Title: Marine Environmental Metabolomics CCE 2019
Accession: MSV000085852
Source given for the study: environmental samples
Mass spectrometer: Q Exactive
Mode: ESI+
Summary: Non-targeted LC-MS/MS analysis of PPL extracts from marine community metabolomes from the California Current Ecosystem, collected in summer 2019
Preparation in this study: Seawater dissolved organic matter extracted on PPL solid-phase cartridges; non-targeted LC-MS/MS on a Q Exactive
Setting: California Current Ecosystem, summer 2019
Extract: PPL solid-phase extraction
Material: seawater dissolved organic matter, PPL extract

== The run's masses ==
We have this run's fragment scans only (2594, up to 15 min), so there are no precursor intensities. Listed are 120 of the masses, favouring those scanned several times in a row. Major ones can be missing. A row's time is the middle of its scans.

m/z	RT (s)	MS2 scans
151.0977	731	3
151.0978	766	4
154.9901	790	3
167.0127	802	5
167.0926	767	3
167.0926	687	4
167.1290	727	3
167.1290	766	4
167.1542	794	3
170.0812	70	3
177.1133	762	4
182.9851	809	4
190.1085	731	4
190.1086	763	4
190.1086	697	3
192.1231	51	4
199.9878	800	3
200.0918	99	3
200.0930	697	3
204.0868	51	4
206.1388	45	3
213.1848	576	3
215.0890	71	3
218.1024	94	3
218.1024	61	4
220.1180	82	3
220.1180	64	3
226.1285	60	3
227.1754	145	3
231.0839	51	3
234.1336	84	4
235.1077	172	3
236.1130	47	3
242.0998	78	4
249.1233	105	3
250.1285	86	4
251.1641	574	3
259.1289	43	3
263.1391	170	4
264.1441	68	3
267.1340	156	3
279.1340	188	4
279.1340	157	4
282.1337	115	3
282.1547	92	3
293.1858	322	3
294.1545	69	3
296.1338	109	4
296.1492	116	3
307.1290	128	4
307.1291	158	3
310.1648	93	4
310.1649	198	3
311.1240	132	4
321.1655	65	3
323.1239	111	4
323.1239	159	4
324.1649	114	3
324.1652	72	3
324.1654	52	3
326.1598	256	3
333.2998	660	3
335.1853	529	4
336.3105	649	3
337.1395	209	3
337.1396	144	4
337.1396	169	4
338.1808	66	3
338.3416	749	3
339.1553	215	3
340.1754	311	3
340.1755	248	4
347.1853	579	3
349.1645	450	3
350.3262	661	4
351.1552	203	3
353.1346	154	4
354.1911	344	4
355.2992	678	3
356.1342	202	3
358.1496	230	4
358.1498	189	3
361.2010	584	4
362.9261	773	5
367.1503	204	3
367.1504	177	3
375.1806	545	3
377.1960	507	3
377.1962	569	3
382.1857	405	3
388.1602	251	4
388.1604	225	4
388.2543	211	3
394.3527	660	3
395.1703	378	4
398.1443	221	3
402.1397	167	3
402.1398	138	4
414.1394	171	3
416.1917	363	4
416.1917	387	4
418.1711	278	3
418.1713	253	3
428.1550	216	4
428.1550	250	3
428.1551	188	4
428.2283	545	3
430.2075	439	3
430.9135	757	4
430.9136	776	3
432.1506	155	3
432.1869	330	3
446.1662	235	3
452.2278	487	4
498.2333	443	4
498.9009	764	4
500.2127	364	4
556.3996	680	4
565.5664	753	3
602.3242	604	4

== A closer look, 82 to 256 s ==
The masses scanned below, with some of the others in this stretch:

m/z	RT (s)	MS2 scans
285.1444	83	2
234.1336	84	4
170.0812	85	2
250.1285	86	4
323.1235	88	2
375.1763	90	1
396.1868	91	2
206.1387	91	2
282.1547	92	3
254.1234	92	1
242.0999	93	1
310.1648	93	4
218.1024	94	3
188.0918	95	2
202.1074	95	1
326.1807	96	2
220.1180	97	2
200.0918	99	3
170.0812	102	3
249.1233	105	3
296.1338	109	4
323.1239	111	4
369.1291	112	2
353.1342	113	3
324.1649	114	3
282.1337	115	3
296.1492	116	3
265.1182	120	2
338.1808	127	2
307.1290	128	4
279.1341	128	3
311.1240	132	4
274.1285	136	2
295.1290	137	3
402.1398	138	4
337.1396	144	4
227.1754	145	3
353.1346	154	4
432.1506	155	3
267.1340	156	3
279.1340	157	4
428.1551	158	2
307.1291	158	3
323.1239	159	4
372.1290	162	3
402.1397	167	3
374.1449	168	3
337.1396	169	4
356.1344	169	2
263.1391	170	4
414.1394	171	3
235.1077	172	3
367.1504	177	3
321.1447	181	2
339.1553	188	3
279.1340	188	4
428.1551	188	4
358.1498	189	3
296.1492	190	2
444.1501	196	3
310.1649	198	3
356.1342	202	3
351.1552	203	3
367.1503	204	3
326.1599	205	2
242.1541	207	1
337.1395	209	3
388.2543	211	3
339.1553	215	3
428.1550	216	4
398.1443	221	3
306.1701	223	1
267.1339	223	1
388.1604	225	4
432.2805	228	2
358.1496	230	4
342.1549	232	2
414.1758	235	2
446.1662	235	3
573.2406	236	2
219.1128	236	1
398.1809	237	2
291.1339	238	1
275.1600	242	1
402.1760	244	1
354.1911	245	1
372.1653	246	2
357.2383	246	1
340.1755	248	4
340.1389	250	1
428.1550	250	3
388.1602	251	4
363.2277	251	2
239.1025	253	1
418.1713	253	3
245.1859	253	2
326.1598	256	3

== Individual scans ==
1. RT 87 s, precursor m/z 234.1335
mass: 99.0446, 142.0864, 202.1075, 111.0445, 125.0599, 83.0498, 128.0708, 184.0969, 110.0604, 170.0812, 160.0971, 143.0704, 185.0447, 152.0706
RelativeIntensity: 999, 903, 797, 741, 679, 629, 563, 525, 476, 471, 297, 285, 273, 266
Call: [M+H]+ of C10H19NO5; a weak lead is N-(4-hydroxy-2,5-dimethoxy-6-methyloxan-3-yl)acetamide, COC1OC(C)C(OC)C(O)C1NC(C)=O or something close to it. Estimated probability 0.51.
Peak assignments: 202.1075 = C9H16NO4+ (CH4O lost); 184.0969 = C9H14NO3+; 170.0812 = C8H12NO3+; 160.0971 = C7H14NO3+ (C3H6O2 lost); 152.0706 = C8H10NO2+; 143.0704 = C7H11O3+ (C3H9NO2 lost); 142.0864 = C7H12NO2+ (C3H8O3 lost); 128.0708 = C6H10NO2+; 125.0599 = C7H9O2+; 111.0445 = C6H7O2+; 110.0604 = C6H8NO+; 99.0446 = C5H7O2+; 83.0498 = C5H7O+

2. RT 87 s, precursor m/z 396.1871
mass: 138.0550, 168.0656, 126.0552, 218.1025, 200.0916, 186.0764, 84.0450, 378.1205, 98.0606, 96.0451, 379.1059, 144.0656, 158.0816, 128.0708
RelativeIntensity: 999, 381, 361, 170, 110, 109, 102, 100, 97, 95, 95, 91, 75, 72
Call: [M+H]+ of C16H29NO10; a weak lead is COC1OC(C)C(OC2OC(CO)C(O)C(OC)C2NC(C)=O)C(O)C1O or something close to it. Estimated probability 0.50.
Peak assignments: 218.1025 = C9H16NO5+; 200.0916 = C9H14NO4+; 186.0764 = C8H12NO4+; 168.0656 = C8H10NO3+; 158.0816 = C7H12NO3+; 144.0656 = C6H10NO3+; 138.0550 = C7H8NO2+; 128.0708 = C6H10NO2+; 126.0552 = C6H8NO2+; 98.0606 = C5H8NO+; 96.0451 = C5H6NO+; 84.0450 = C4H6NO+

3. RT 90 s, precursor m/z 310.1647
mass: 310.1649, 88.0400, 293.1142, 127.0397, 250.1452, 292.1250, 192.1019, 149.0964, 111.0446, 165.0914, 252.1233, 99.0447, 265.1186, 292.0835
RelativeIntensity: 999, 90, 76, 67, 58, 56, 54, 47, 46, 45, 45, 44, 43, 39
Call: Tentative composition C16H24NO5+. Estimated probability 0.75.
Peak assignments: 310.1649 = C16H24NO5+ precursor; 252.1233 = C13H18NO4+ (C3H6O lost); 250.1452 = C14H20NO3+ (C2H4O2 lost); 192.1019 = C11H14NO2+; 165.0914 = C10H13O2+; 149.0964 = C10H13O+; 127.0397 = C6H7O3+; 111.0446 = C6H7O2+; 99.0447 = C5H7O2+; 88.0400 = C3H6NO2+

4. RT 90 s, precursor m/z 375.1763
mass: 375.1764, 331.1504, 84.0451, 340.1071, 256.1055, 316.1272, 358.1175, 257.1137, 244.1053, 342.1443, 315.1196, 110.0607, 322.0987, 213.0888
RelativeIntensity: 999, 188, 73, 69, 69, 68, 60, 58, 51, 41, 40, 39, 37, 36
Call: Ion C16H27N2O8+, likely [M+H]+ of C16H26N2O8; structure open. A better scan would help confirm this. Estimated probability 0.75.
Peak assignments: 375.1764 = C16H27N2O8+ precursor; 342.1443 = C15H22N2O7+•; 331.1504 = C14H23N2O7+ (C2H4O lost); 316.1272 = C13H20N2O7+•; 315.1196 = C13H19N2O7+ (C3H8O lost); 257.1137 = C11H17N2O5+; 256.1055 = C11H16N2O5+•; 244.1053 = C10H16N2O5+•; 110.0607 = C6H8NO+; 84.0451 = C4H6NO+

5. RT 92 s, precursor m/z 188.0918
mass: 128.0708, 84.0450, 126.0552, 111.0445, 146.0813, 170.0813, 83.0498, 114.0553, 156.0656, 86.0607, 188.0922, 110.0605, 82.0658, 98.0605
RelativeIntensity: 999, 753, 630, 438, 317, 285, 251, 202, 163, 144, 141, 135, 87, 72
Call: The ion is C8H14NO4+. May be an in-source fragment. Estimated probability 1.00.
Peak assignments: 188.0922 = C8H14NO4+ precursor; 170.0813 = C8H12NO3+ (H2O lost); 156.0656 = C7H10NO3+ (CH4O lost); 146.0813 = C6H12NO3+ (C2H2O lost); 128.0708 = C6H10NO2+ (C2H4O2 lost); 126.0552 = C6H8NO2+ (C2H6O2 lost); 114.0553 = C5H8NO2+ (C3H6O2 lost); 111.0445 = C6H7O2+ (C2H7NO2 lost); 110.0605 = C6H8NO+ (C2H6O3 lost); 98.0605 = C5H8NO+ (C3H6O3 lost); 86.0607 = C4H8NO+; 84.0450 = C4H6NO+; 83.0498 = C5H7O+; 82.0658 = C5H8N+

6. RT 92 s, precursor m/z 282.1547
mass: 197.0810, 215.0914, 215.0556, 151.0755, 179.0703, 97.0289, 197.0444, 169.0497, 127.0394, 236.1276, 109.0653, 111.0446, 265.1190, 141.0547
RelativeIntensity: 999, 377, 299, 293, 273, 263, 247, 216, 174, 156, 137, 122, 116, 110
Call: Tentative composition C11H24NO7+. Estimated probability 0.76.
Peak assignments: 215.0914 = C10H15O5+; 197.0810 = C10H13O4+; 179.0703 = C10H11O3+; 169.0497 = C8H9O4+; 151.0755 = C9H11O2+; 141.0547 = C7H9O3+; 127.0394 = C6H7O3+; 111.0446 = C6H7O2+; 109.0653 = C7H9O+; 97.0289 = C5H5O2+

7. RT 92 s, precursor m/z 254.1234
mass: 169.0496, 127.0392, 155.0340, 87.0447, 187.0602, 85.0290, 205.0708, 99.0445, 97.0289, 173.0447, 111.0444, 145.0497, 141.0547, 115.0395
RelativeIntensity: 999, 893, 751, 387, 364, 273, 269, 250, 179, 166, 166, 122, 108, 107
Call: Ion C9H20NO7+, likely [M+NH4]+ of C9H16O7; structure open. Estimated probability 0.99.
Peak assignments: 205.0708 = C8H13O6+; 187.0602 = C8H11O5+; 173.0447 = C7H9O5+; 169.0496 = C8H9O4+; 155.0340 = C7H7O4+; 145.0497 = C6H9O4+; 141.0547 = C7H9O3+; 127.0392 = C6H7O3+; 115.0395 = C5H7O3+; 111.0444 = C6H7O2+; 99.0445 = C5H7O2+; 97.0289 = C5H5O2+; 87.0447 = C4H7O2+; 85.0290 = C4H5O2+

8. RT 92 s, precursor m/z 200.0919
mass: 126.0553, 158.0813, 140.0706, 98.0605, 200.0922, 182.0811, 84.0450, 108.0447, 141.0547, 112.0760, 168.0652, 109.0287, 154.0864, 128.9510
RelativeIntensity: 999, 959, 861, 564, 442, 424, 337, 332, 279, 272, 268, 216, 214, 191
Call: The ion is C9H14NO4+. Estimated probability 1.00.
Peak assignments: 200.0922 = C9H14NO4+ precursor; 182.0811 = C9H12NO3+ (H2O lost); 168.0652 = C8H10NO3+ (CH4O lost); 158.0813 = C7H12NO3+ (C2H2O lost); 154.0864 = C8H12NO2+ (CH2O2 lost); 141.0547 = C7H9O3+ (C2H5NO lost); 140.0706 = C7H10NO2+ (C2H4O2 lost); 126.0553 = C6H8NO2+ (C3H6O2 lost); 112.0760 = C6H10NO+ (C3H4O3 lost); 109.0287 = C6H5O2+ (C3H9NO2 lost); 108.0447 = C6H6NO+ (C3H8O3 lost); 98.0605 = C5H8NO+; 84.0450 = C4H6NO+

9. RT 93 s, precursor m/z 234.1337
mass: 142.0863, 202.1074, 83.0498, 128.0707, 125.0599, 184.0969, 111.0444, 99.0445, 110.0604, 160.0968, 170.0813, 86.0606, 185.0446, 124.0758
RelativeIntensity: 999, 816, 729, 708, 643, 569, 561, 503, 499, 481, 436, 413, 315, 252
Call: [M+H]+ of C10H19NO5; a weak lead is N-(4-hydroxy-2,5-dimethoxy-6-methyloxan-3-yl)acetamide, COC1OC(C)C(OC)C(O)C1NC(C)=O or something close to it. Estimated probability 0.51.
Peak assignments: 202.1074 = C9H16NO4+ (CH4O lost); 184.0969 = C9H14NO3+; 170.0813 = C8H12NO3+; 160.0968 = C7H14NO3+ (C3H6O2 lost); 142.0863 = C7H12NO2+ (C3H8O3 lost); 128.0707 = C6H10NO2+; 125.0599 = C7H9O2+; 124.0758 = C7H10NO+; 111.0444 = C6H7O2+; 110.0604 = C6H8NO+; 99.0445 = C5H7O2+; 86.0606 = C4H8NO+; 83.0498 = C5H7O+

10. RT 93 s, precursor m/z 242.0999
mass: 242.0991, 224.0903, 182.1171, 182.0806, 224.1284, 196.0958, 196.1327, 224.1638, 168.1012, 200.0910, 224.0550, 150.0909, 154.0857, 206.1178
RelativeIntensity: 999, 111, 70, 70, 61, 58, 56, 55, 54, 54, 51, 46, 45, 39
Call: Ion C9H17NNaO5+, likely [M+Na]+ of C9H17NO5; structure open. Estimated probability 0.93. Likely class: Organooxygen compounds. This ion alone may not settle the call.
Peak assignments: 242.0991 = C9H17NNaO5+ precursor; 224.0903 = C9H15NNaO4+ (H2O lost); 196.0958 = C8H15NNaO3+ (CH2O2 lost); 154.0857 = C8H12NO2+; 150.0909 = C9H12NO+

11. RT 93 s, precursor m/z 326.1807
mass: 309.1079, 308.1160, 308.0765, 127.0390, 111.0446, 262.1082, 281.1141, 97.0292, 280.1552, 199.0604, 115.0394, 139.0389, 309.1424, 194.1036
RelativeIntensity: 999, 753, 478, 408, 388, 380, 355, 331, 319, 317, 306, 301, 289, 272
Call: Tentative composition C13H28NO8+. This ion alone may not settle the call.

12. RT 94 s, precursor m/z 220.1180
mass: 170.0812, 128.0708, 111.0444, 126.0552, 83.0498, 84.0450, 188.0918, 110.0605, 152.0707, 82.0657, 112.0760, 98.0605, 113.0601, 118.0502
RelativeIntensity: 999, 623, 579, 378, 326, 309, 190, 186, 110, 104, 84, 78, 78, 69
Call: Appears at about the same time as scan 10, and together they fit one molecule, C9H17NO5, as [M+Na]+ there and [M+H]+ here. The ion is then C9H18NO5+.
Peak assignments: 188.0918 = C8H14NO4+ (CH4O lost); 170.0812 = C8H12NO3+; 152.0707 = C8H10NO2+; 128.0708 = C6H10NO2+ (C3H8O3 lost); 126.0552 = C6H8NO2+; 118.0502 = C4H8NO3+; 113.0601 = C6H9O2+; 112.0760 = C6H10NO+; 111.0444 = C6H7O2+; 110.0605 = C6H8NO+; 98.0605 = C5H8NO+; 84.0450 = C4H6NO+; 83.0498 = C5H7O+; 82.0657 = C5H8N+

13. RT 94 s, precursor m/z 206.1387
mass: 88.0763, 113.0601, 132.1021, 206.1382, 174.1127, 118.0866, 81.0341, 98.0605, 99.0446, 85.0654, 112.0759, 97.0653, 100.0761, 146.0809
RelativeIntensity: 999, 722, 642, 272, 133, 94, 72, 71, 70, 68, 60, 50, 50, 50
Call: The ion is C9H20NO4+. Estimated probability 0.98.
Peak assignments: 206.1382 = C9H20NO4+ precursor; 174.1127 = C8H16NO3+ (CH4O lost); 146.0809 = C6H12NO3+ (C3H8O lost); 132.1021 = C6H14NO2+ (C3H6O2 lost); 118.0866 = C5H12NO2+ (C4H8O2 lost); 113.0601 = C6H9O2+; 112.0759 = C6H10NO+; 100.0761 = C5H10NO+; 99.0446 = C5H7O2+; 98.0605 = C5H8NO+; 97.0653 = C6H9O+; 88.0763 = C4H10NO+; 85.0654 = C5H9O+; 81.0341 = C5H5O+

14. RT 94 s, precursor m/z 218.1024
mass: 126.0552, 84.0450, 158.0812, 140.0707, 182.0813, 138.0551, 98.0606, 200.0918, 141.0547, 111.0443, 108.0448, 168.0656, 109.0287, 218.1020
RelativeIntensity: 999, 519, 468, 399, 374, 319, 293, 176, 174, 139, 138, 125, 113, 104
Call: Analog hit: N-Acetyl-D-Mannosamine | CC(O)=NC(C=O)C(O)C(O)C(O)CO | [M+H-H2O]+ | delta +14.0157 | +CH2. Ion formula C9H16NO5+. The formula is firmer than the structure.
Peak assignments: 218.1020 = C9H16NO5+ precursor; 200.0918 = C9H14NO4+ (H2O lost); 182.0813 = C9H12NO3+ (2 H2O lost); 168.0656 = C8H10NO3+; 158.0812 = C7H12NO3+ (C2H4O2 lost); 141.0547 = C7H9O3+ (C2H7NO2 lost); 140.0707 = C7H10NO2+ (C2H6O3 lost); 138.0551 = C7H8NO2+; 126.0552 = C6H8NO2+ (C3H8O3 lost); 111.0443 = C6H7O2+; 109.0287 = C6H5O2+; 108.0448 = C6H6NO+; 98.0606 = C5H8NO+; 84.0450 = C4H6NO+

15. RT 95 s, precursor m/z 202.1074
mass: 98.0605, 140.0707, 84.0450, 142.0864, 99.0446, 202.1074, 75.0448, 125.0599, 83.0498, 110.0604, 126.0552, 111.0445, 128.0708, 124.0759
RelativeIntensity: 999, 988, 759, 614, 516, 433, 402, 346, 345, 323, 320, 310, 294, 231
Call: The ion is C9H16NO4+. May be an in-source fragment. Estimated probability 1.00.
Peak assignments: 202.1074 = C9H16NO4+ precursor; 142.0864 = C7H12NO2+ (C2H4O2 lost); 140.0707 = C7H10NO2+ (C2H6O2 lost); 128.0708 = C6H10NO2+ (C3H6O2 lost); 126.0552 = C6H8NO2+ (C3H8O2 lost); 125.0599 = C7H9O2+ (C2H7NO2 lost); 124.0759 = C7H10NO+ (C2H6O3 lost); 111.0445 = C6H7O2+ (C3H9NO2 lost); 110.0604 = C6H8NO+ (C3H8O3 lost); 99.0446 = C5H7O2+; 98.0605 = C5H8NO+; 84.0450 = C4H6NO+; 83.0498 = C5H7O+; 75.0448 = C3H7O2+

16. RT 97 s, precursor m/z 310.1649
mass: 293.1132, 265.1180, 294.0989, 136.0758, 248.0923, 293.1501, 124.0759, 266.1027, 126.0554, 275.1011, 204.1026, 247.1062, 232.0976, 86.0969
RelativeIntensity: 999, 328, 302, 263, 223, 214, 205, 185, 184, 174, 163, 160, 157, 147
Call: Tentative composition C16H24NO5+. A better scan would help confirm this. Much of the strong signal is not assigned to this ion.

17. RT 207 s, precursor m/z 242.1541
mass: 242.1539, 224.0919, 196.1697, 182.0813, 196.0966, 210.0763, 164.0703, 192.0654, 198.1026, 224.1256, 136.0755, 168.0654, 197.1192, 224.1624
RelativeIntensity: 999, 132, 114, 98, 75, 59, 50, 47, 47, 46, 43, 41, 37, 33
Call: Formula: undetermined. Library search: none.

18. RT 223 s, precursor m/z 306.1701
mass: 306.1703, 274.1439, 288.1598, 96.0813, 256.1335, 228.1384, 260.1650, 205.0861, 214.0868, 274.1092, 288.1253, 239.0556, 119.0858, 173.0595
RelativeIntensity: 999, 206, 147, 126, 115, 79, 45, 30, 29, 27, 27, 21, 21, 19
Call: Ion C17H24NO4+, likely [M+H]+ of C17H23NO4; structure open. Estimated probability 0.88.
Peak assignments: 306.1703 = C17H24NO4+ precursor; 288.1598 = C17H22NO3+ (H2O lost); 274.1439 = C16H20NO3+ (CH4O lost); 260.1650 = C16H22NO2+ (CH2O2 lost); 256.1335 = C16H18NO2+; 228.1384 = C15H18NO+ (C2H6O3 lost); 205.0861 = C12H13O3+; 173.0595 = C11H9O2+; 119.0858 = C9H11+; 96.0813 = C6H10N+

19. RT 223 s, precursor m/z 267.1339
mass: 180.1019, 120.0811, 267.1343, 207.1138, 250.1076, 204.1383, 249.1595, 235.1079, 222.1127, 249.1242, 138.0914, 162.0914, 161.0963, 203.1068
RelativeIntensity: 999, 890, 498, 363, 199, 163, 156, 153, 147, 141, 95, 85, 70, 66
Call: Ion C13H19N2O4+, likely [M+H]+ of C13H18N2O4; structure open. Estimated probability 0.85.
Peak assignments: 267.1343 = C13H19N2O4+ precursor; 250.1076 = C13H16NO4+ (NH3 lost); 249.1242 = C13H17N2O3+ (H2O lost); 235.1079 = C12H15N2O3+ (CH4O lost); 222.1127 = C12H16NO3+ (CH3NO lost); 207.1138 = C11H15N2O2+ (C2H4O2 lost); 180.1019 = C10H14NO2+ (C3H5NO2 lost); 162.0914 = C10H12NO+; 161.0963 = C11H13O+; 138.0914 = C8H12NO+; 120.0811 = C8H10N+

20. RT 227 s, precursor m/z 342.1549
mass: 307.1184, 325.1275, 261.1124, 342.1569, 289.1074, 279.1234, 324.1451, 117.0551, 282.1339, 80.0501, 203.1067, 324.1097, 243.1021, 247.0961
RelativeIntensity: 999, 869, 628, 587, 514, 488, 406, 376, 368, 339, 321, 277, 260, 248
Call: The ion is C16H24NO7+. Estimated probability 1.00.
Peak assignments: 342.1569 = C16H24NO7+ precursor; 324.1451 = C16H22NO6+ (H2O lost); 307.1184 = C16H19O6+ (H2O + NH3 lost); 289.1074 = C16H17O5+ (2 H2O + NH3 lost); 282.1339 = C14H20NO5+ (C2H4O2 lost); 279.1234 = C15H19O5+ (CH5NO2 lost); 261.1124 = C15H17O4+; 243.1021 = C15H15O3+; 203.1067 = C13H15O2+; 117.0551 = C5H9O3+; 80.0501 = C5H6N+

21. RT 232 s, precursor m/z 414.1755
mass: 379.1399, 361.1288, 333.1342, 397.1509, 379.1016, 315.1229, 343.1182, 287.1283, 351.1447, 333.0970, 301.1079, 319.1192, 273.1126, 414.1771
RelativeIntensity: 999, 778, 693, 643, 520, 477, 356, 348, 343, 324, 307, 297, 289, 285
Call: The ion is C19H28NO9+. Estimated probability 1.00.
Peak assignments: 414.1771 = C19H28NO9+ precursor; 397.1509 = C19H25O9+ (NH3 lost); 379.1399 = C19H23O8+ (H2O + NH3 lost); 361.1288 = C19H21O7+ (2 H2O + NH3 lost); 351.1447 = C18H23O7+ (CH5NO2 lost); 343.1182 = C19H19O6+; 333.1342 = C18H21O6+; 333.0970 = C17H17O7+; 319.1192 = C17H19O6+; 315.1229 = C18H19O5+; 301.1079 = C17H17O5+; 287.1283 = C17H19O4+; 273.1126 = C16H17O4+

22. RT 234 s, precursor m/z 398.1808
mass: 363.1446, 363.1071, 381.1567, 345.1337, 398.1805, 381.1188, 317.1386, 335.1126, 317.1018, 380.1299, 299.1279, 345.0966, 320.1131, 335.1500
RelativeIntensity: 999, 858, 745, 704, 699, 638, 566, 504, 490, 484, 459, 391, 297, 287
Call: The ion is C19H28NO8+. Estimated probability 1.00.
Peak assignments: 398.1805 = C19H28NO8+ precursor; 381.1567 = C19H25O8+ (NH3 lost); 363.1446 = C19H23O7+ (H2O + NH3 lost); 345.1337 = C19H21O6+ (2 H2O + NH3 lost); 335.1500 = C18H23O6+ (CH5NO2 lost); 335.1126 = C17H19O7+; 320.1131 = C16H18NO6+; 317.1386 = C18H21O5+; 299.1279 = C18H19O4+

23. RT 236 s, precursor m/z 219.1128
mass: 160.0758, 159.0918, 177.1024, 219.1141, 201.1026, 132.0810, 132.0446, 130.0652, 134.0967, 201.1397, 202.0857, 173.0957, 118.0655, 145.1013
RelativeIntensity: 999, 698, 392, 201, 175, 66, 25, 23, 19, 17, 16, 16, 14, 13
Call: Level 3: related to the [M+H]+ ion of C5:0 Serotonin, CCCCC(=O)NCCc1c[nH]c2ccc(O)cc12, with -C3H6 (-42.0470 Da). Likely C12H14N2O2, observed as [M+H]+. The formula is firmer than the structure.
Peak assignments: 219.1141 = C12H15N2O2+ precursor; 201.1026 = C12H13N2O+ (H2O lost); 177.1024 = C10H13N2O+ (C2H2O lost); 160.0758 = C10H10NO+ (C2H5NO lost); 159.0918 = C10H11N2+ (C2H4O2 lost); 132.0810 = C9H10N+ (C3H5NO2 lost); 132.0446 = C8H6NO+ (C4H9NO lost)

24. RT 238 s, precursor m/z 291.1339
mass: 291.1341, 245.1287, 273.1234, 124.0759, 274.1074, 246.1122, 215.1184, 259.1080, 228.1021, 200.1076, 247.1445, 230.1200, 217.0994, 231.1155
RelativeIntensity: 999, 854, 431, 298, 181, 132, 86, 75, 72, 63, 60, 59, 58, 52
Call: The ion is C15H19N2O4+. Estimated probability 1.00.
Peak assignments: 291.1341 = C15H19N2O4+ precursor; 274.1074 = C15H16NO4+ (NH3 lost); 273.1234 = C15H17N2O3+ (H2O lost); 259.1080 = C14H15N2O3+ (CH4O lost); 247.1445 = C14H19N2O2+ (CO2 lost); 245.1287 = C14H17N2O2+ (CH2O2 lost); 228.1021 = C14H14NO2+ (CH5NO2 lost); 215.1184 = C13H15N2O+ (C2H4O3 lost); 200.1076 = C13H14NO+ (C2H5NO3 lost); 124.0759 = C7H10NO+

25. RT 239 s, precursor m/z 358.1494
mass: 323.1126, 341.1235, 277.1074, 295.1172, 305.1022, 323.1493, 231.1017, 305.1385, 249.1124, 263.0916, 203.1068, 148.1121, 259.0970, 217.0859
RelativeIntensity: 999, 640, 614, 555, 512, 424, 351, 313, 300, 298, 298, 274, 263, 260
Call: The ion is C16H24NO8+. Estimated probability 1.00.
Peak assignments: 341.1235 = C16H21O8+ (NH3 lost); 323.1126 = C16H19O7+ (H2O + NH3 lost); 305.1022 = C16H17O6+ (2 H2O + NH3 lost); 277.1074 = C15H17O5+; 263.0916 = C14H15O5+; 259.0970 = C15H15O4+; 249.1124 = C14H17O4+; 231.1017 = C14H15O3+; 217.0859 = C13H13O3+; 203.1068 = C13H15O2+

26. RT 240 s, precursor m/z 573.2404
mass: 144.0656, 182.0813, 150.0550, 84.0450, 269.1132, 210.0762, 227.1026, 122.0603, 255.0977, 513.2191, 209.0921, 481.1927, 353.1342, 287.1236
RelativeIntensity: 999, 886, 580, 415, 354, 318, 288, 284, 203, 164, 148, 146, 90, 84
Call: The ion is C24H37N4O12+. Estimated probability 0.91.
Peak assignments: 513.2191 = C22H33N4O10+ (C2H4O2 lost); 481.1927 = C21H29N4O9+ (C3H8O3 lost); 353.1342 = C16H21N2O7+; 269.1132 = C12H17N2O5+; 255.0977 = C11H15N2O5+; 227.1026 = C10H15N2O4+; 210.0762 = C10H12NO4+; 209.0921 = C10H13N2O3+; 182.0813 = C9H12NO3+; 150.0550 = C8H8NO2+; 144.0656 = C6H10NO3+; 122.0603 = C7H8NO+; 84.0450 = C4H6NO+

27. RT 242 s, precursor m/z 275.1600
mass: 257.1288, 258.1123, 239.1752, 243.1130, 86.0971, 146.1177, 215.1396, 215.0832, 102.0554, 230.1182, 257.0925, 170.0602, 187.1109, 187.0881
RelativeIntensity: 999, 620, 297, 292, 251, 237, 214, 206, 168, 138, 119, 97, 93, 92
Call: Neutral losses: C2H4O2 to 215.1396, C5H7NO3 to 146.1177. Fragments with one fitting formula: 146.1177 C7H16NO2+, 102.0554 C4H8NO2+, 86.0971 C5H12N+. Commonly read as 86.0971 (leucine or isoleucine immonium), though other structures fit. Formula: undetermined. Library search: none.

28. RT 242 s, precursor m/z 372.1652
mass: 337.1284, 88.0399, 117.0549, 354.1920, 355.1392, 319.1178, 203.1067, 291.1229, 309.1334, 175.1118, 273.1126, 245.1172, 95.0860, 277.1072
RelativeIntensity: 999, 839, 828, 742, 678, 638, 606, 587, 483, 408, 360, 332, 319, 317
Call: The ion is C17H26NO8+. Estimated probability 0.99.
Peak assignments: 355.1392 = C17H23O8+ (NH3 lost); 337.1284 = C17H21O7+ (H2O + NH3 lost); 319.1178 = C17H19O6+ (2 H2O + NH3 lost); 309.1334 = C16H21O6+ (CH5NO2 lost); 291.1229 = C16H19O5+; 277.1072 = C15H17O5+; 273.1126 = C16H17O4+; 245.1172 = C15H17O3+; 203.1067 = C13H15O2+; 175.1118 = C12H15O+; 117.0549 = C5H9O3+; 95.0860 = C7H11+

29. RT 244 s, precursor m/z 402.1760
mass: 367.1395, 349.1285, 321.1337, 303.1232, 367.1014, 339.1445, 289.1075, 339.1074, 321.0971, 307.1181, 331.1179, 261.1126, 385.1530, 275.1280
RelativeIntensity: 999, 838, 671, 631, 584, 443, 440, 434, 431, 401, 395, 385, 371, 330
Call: Ion C18H28NO9+, likely [M+NH4]+ of C18H24O9; structure open. Estimated probability 0.97.
Peak assignments: 367.1395 = C18H23O8+ (H2O + NH3 lost); 349.1285 = C18H21O7+ (2 H2O + NH3 lost); 339.1445 = C17H23O7+ (CH5NO2 lost); 339.1074 = C16H19O8+; 331.1179 = C18H19O6+; 321.1337 = C17H21O6+; 321.0971 = C16H17O7+; 307.1181 = C16H19O6+; 303.1232 = C17H19O5+; 289.1075 = C16H17O5+; 275.1280 = C16H19O4+; 261.1126 = C15H17O4+

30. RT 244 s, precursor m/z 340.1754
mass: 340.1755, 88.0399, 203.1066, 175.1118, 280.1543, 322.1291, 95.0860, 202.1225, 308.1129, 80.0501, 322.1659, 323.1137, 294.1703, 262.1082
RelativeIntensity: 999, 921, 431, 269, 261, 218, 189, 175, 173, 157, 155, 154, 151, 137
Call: Ion C17H26NO6+, likely [M+H]+ of C17H25NO6; structure open. Estimated probability 0.81.
Peak assignments: 340.1755 = C17H26NO6+ precursor; 322.1659 = C17H24NO5+ (H2O lost); 294.1703 = C16H24NO4+ (CH2O2 lost); 280.1543 = C15H22NO4+ (C2H4O2 lost); 262.1082 = C14H16NO4+; 203.1066 = C13H15O2+; 202.1225 = C13H16NO+; 175.1118 = C12H15O+; 95.0860 = C7H11+; 88.0399 = C3H6NO2+; 80.0501 = C5H6N+

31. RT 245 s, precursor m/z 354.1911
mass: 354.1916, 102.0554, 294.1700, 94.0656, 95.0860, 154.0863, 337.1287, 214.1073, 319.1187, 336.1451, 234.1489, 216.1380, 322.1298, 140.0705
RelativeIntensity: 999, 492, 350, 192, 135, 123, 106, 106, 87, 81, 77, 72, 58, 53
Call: The ion is C18H28NO6+. Estimated probability 0.91.
Peak assignments: 354.1916 = C18H28NO6+ precursor; 294.1700 = C16H24NO4+ (C2H4O2 lost); 234.1489 = C14H20NO2+; 216.1380 = C14H18NO+; 214.1073 = C10H16NO4+; 154.0863 = C8H12NO2+; 140.0705 = C7H10NO2+; 102.0554 = C4H8NO2+; 95.0860 = C7H11+; 94.0656 = C6H8N+

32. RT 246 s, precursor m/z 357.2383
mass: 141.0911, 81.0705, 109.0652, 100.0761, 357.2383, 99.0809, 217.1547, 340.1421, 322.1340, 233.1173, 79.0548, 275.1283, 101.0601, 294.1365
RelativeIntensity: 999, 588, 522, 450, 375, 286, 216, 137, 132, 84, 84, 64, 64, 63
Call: The ion is C18H33N2O5+. Estimated probability 0.93.
Peak assignments: 357.2383 = C18H33N2O5+ precursor; 217.1547 = C10H21N2O3+; 141.0911 = C8H13O2+; 109.0652 = C7H9O+; 101.0601 = C5H9O2+; 100.0761 = C5H10NO+; 99.0809 = C6H11O+; 81.0705 = C6H9+; 79.0548 = C6H7+

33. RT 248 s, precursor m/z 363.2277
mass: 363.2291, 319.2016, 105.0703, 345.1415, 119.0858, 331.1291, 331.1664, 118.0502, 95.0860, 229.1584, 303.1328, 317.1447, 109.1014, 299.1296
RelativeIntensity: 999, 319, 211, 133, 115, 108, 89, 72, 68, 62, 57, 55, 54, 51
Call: The ion is C20H31N2O4+. Estimated probability 0.92.
Peak assignments: 363.2291 = C20H31N2O4+ precursor; 319.2016 = C18H27N2O3+ (C2H4O lost); 119.0858 = C9H11+; 118.0502 = C4H8NO3+; 109.1014 = C8H13+; 105.0703 = C8H9+; 95.0860 = C7H11+

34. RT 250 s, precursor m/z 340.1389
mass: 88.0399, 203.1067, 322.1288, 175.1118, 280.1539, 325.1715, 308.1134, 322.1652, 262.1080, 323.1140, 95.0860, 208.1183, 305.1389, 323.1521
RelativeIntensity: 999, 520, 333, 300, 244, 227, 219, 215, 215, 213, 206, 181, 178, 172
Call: Ion C16H22NO7+, likely [M+H]+ of C16H21NO7; structure open. Estimated probability 0.84.
Peak assignments: 323.1140 = C16H19O7+ (NH3 lost); 322.1288 = C16H20NO6+ (H2O lost); 308.1134 = C15H18NO6+ (CH4O lost); 262.1080 = C14H16NO4+ (C2H6O3 lost); 208.1183 = C8H18NO5+; 203.1067 = C13H15O2+; 175.1118 = C12H15O+; 95.0860 = C7H11+; 88.0399 = C3H6NO2+

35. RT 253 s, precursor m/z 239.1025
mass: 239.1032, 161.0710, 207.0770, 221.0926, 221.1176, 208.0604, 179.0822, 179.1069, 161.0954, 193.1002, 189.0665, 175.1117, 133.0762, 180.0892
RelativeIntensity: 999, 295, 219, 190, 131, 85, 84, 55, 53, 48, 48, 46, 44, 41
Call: Ion C11H15N2O4+, likely [M+H]+ of C11H14N2O4; structure open. Estimated probability 0.94.
Chance of each structure for C11H14N2O4 [M+H]+: 3-[5-(3-methoxy-3-oxopropyl)pyrazin-2-yl]propanoic acid, COC(=O)CCc1cnc(CCC(=O)O)cn1, p=17%; other, p=83%
Peak assignments: 239.1032 = C11H15N2O4+ precursor; 221.0926 = C11H13N2O3+ (H2O lost); 208.0604 = C10H10NO4+ (CH5N lost); 207.0770 = C10H11N2O3+ (CH4O lost); 189.0665 = C10H9N2O2+; 180.0892 = C9H12N2O2+•; 179.0822 = C9H11N2O2+ (C2H4O2 lost); 161.0710 = C9H9N2O+ (C2H6O3 lost); 133.0762 = C8H9N2+

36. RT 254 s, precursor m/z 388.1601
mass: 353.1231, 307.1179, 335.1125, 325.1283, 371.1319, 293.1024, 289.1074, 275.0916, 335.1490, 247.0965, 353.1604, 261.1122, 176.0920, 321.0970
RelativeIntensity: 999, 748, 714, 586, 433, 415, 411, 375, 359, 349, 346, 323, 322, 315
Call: The ion is C17H26NO9+. Estimated probability 1.00.
Peak assignments: 353.1231 = C17H21O8+ (H2O + NH3 lost); 335.1125 = C17H19O7+ (2 H2O + NH3 lost); 325.1283 = C16H21O7+ (CH5NO2 lost); 321.0970 = C16H17O7+; 307.1179 = C16H19O6+; 293.1024 = C15H17O6+; 289.1074 = C16H17O5+; 275.0916 = C15H15O5+; 261.1122 = C15H17O4+; 247.0965 = C14H15O4+; 176.0920 = C7H14NO4+

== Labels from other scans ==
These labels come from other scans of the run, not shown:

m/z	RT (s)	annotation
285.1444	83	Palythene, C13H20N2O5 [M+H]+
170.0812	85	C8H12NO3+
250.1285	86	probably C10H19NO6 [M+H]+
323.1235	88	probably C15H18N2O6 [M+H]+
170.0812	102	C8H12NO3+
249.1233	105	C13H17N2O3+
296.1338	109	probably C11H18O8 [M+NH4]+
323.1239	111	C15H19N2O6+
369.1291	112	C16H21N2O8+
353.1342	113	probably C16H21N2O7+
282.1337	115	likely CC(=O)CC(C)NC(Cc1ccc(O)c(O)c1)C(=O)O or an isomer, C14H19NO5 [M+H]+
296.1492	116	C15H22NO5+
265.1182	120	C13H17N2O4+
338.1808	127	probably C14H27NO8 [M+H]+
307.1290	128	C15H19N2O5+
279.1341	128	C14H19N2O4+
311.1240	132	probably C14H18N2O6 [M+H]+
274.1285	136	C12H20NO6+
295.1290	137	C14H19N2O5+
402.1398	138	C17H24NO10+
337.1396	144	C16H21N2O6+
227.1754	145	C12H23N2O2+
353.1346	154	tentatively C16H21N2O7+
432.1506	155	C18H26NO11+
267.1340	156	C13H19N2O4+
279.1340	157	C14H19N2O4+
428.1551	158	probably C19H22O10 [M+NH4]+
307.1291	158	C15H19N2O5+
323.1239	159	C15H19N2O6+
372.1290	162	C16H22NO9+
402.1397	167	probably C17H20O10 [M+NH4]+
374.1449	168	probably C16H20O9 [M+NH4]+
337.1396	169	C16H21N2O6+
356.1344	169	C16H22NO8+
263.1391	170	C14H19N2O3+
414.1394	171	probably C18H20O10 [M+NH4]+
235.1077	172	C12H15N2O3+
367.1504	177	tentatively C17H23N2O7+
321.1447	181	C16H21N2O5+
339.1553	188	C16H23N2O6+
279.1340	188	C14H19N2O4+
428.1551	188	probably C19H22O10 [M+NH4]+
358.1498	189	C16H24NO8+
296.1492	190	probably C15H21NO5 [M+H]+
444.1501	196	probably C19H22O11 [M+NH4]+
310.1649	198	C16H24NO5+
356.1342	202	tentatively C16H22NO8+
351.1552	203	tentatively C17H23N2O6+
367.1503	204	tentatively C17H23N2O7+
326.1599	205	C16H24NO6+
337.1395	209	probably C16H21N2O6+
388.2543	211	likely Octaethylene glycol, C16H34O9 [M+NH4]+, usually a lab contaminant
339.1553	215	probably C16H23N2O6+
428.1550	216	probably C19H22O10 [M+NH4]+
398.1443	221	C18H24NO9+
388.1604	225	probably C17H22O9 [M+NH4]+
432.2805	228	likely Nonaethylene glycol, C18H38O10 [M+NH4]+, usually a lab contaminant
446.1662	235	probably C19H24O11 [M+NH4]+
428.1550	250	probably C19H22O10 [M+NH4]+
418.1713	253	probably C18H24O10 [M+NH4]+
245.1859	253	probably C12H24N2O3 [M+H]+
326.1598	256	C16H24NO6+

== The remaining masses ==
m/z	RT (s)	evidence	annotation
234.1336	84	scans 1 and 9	tentatively N-(4-hydroxy-2,5-dimethoxy-6-methyloxan-3-yl)acetamide or an isomer, C10H19NO5 [M+H]+
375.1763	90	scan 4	probably C16H26N2O8 [M+H]+
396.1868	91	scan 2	tentatively COC1OC(C)C(OC2OC(CO)C(O)C(OC)C2NC(C)=O)C(O)C1O or an isomer, C16H29NO10 [M+H]+
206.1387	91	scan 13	C9H20NO4+
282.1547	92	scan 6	tentatively C11H24NO7+
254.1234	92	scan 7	probably C9H16O7 [M+NH4]+
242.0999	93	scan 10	probably C9H17NO5 [M+Na]+
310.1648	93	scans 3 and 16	tentatively C16H24NO5+
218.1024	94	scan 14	C9H16NO5+
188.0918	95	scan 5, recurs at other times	C8H14NO4+ (perhaps background, or a peak's tail)
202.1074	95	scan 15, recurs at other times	C9H16NO4+ (perhaps background, or a peak's tail)
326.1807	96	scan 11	tentatively C13H28NO8+
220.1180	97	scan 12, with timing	probably [M+H]+ of the molecule that gives 242.0999 (C9H17NO5)
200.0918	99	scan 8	C9H14NO4+
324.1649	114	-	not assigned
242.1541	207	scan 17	not assigned
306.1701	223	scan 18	probably C17H23NO4 [M+H]+
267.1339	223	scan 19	probably C13H18N2O4 [M+H]+
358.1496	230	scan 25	C16H24NO8+
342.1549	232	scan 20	C16H24NO7+
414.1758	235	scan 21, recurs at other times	C19H28NO9+ (perhaps background, or a peak's tail)
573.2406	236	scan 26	C24H37N4O12+
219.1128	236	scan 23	probably C12H14N2O2 [M+H]+
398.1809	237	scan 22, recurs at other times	C19H28NO8+ (perhaps background, or a peak's tail)
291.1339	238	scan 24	C15H19N2O4+
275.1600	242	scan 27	not assigned
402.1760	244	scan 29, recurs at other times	probably C18H24O9 [M+NH4]+ (perhaps background, or a peak's tail)
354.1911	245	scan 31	C18H28NO6+
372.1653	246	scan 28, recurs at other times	C17H26NO8+ (perhaps background, or a peak's tail)
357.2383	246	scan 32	C18H33N2O5+
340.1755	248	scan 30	probably C17H25NO6 [M+H]+
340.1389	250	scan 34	probably C16H21NO7 [M+H]+
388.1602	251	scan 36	C17H26NO9+
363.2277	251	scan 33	C20H31N2O4+
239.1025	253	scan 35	probably C11H14N2O4 [M+H]+

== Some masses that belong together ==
- At 93 s, 2 masses probably come from one molecule, C9H17NO5: 242.0999 [M+Na]+ and 220.1180 [M+H]+.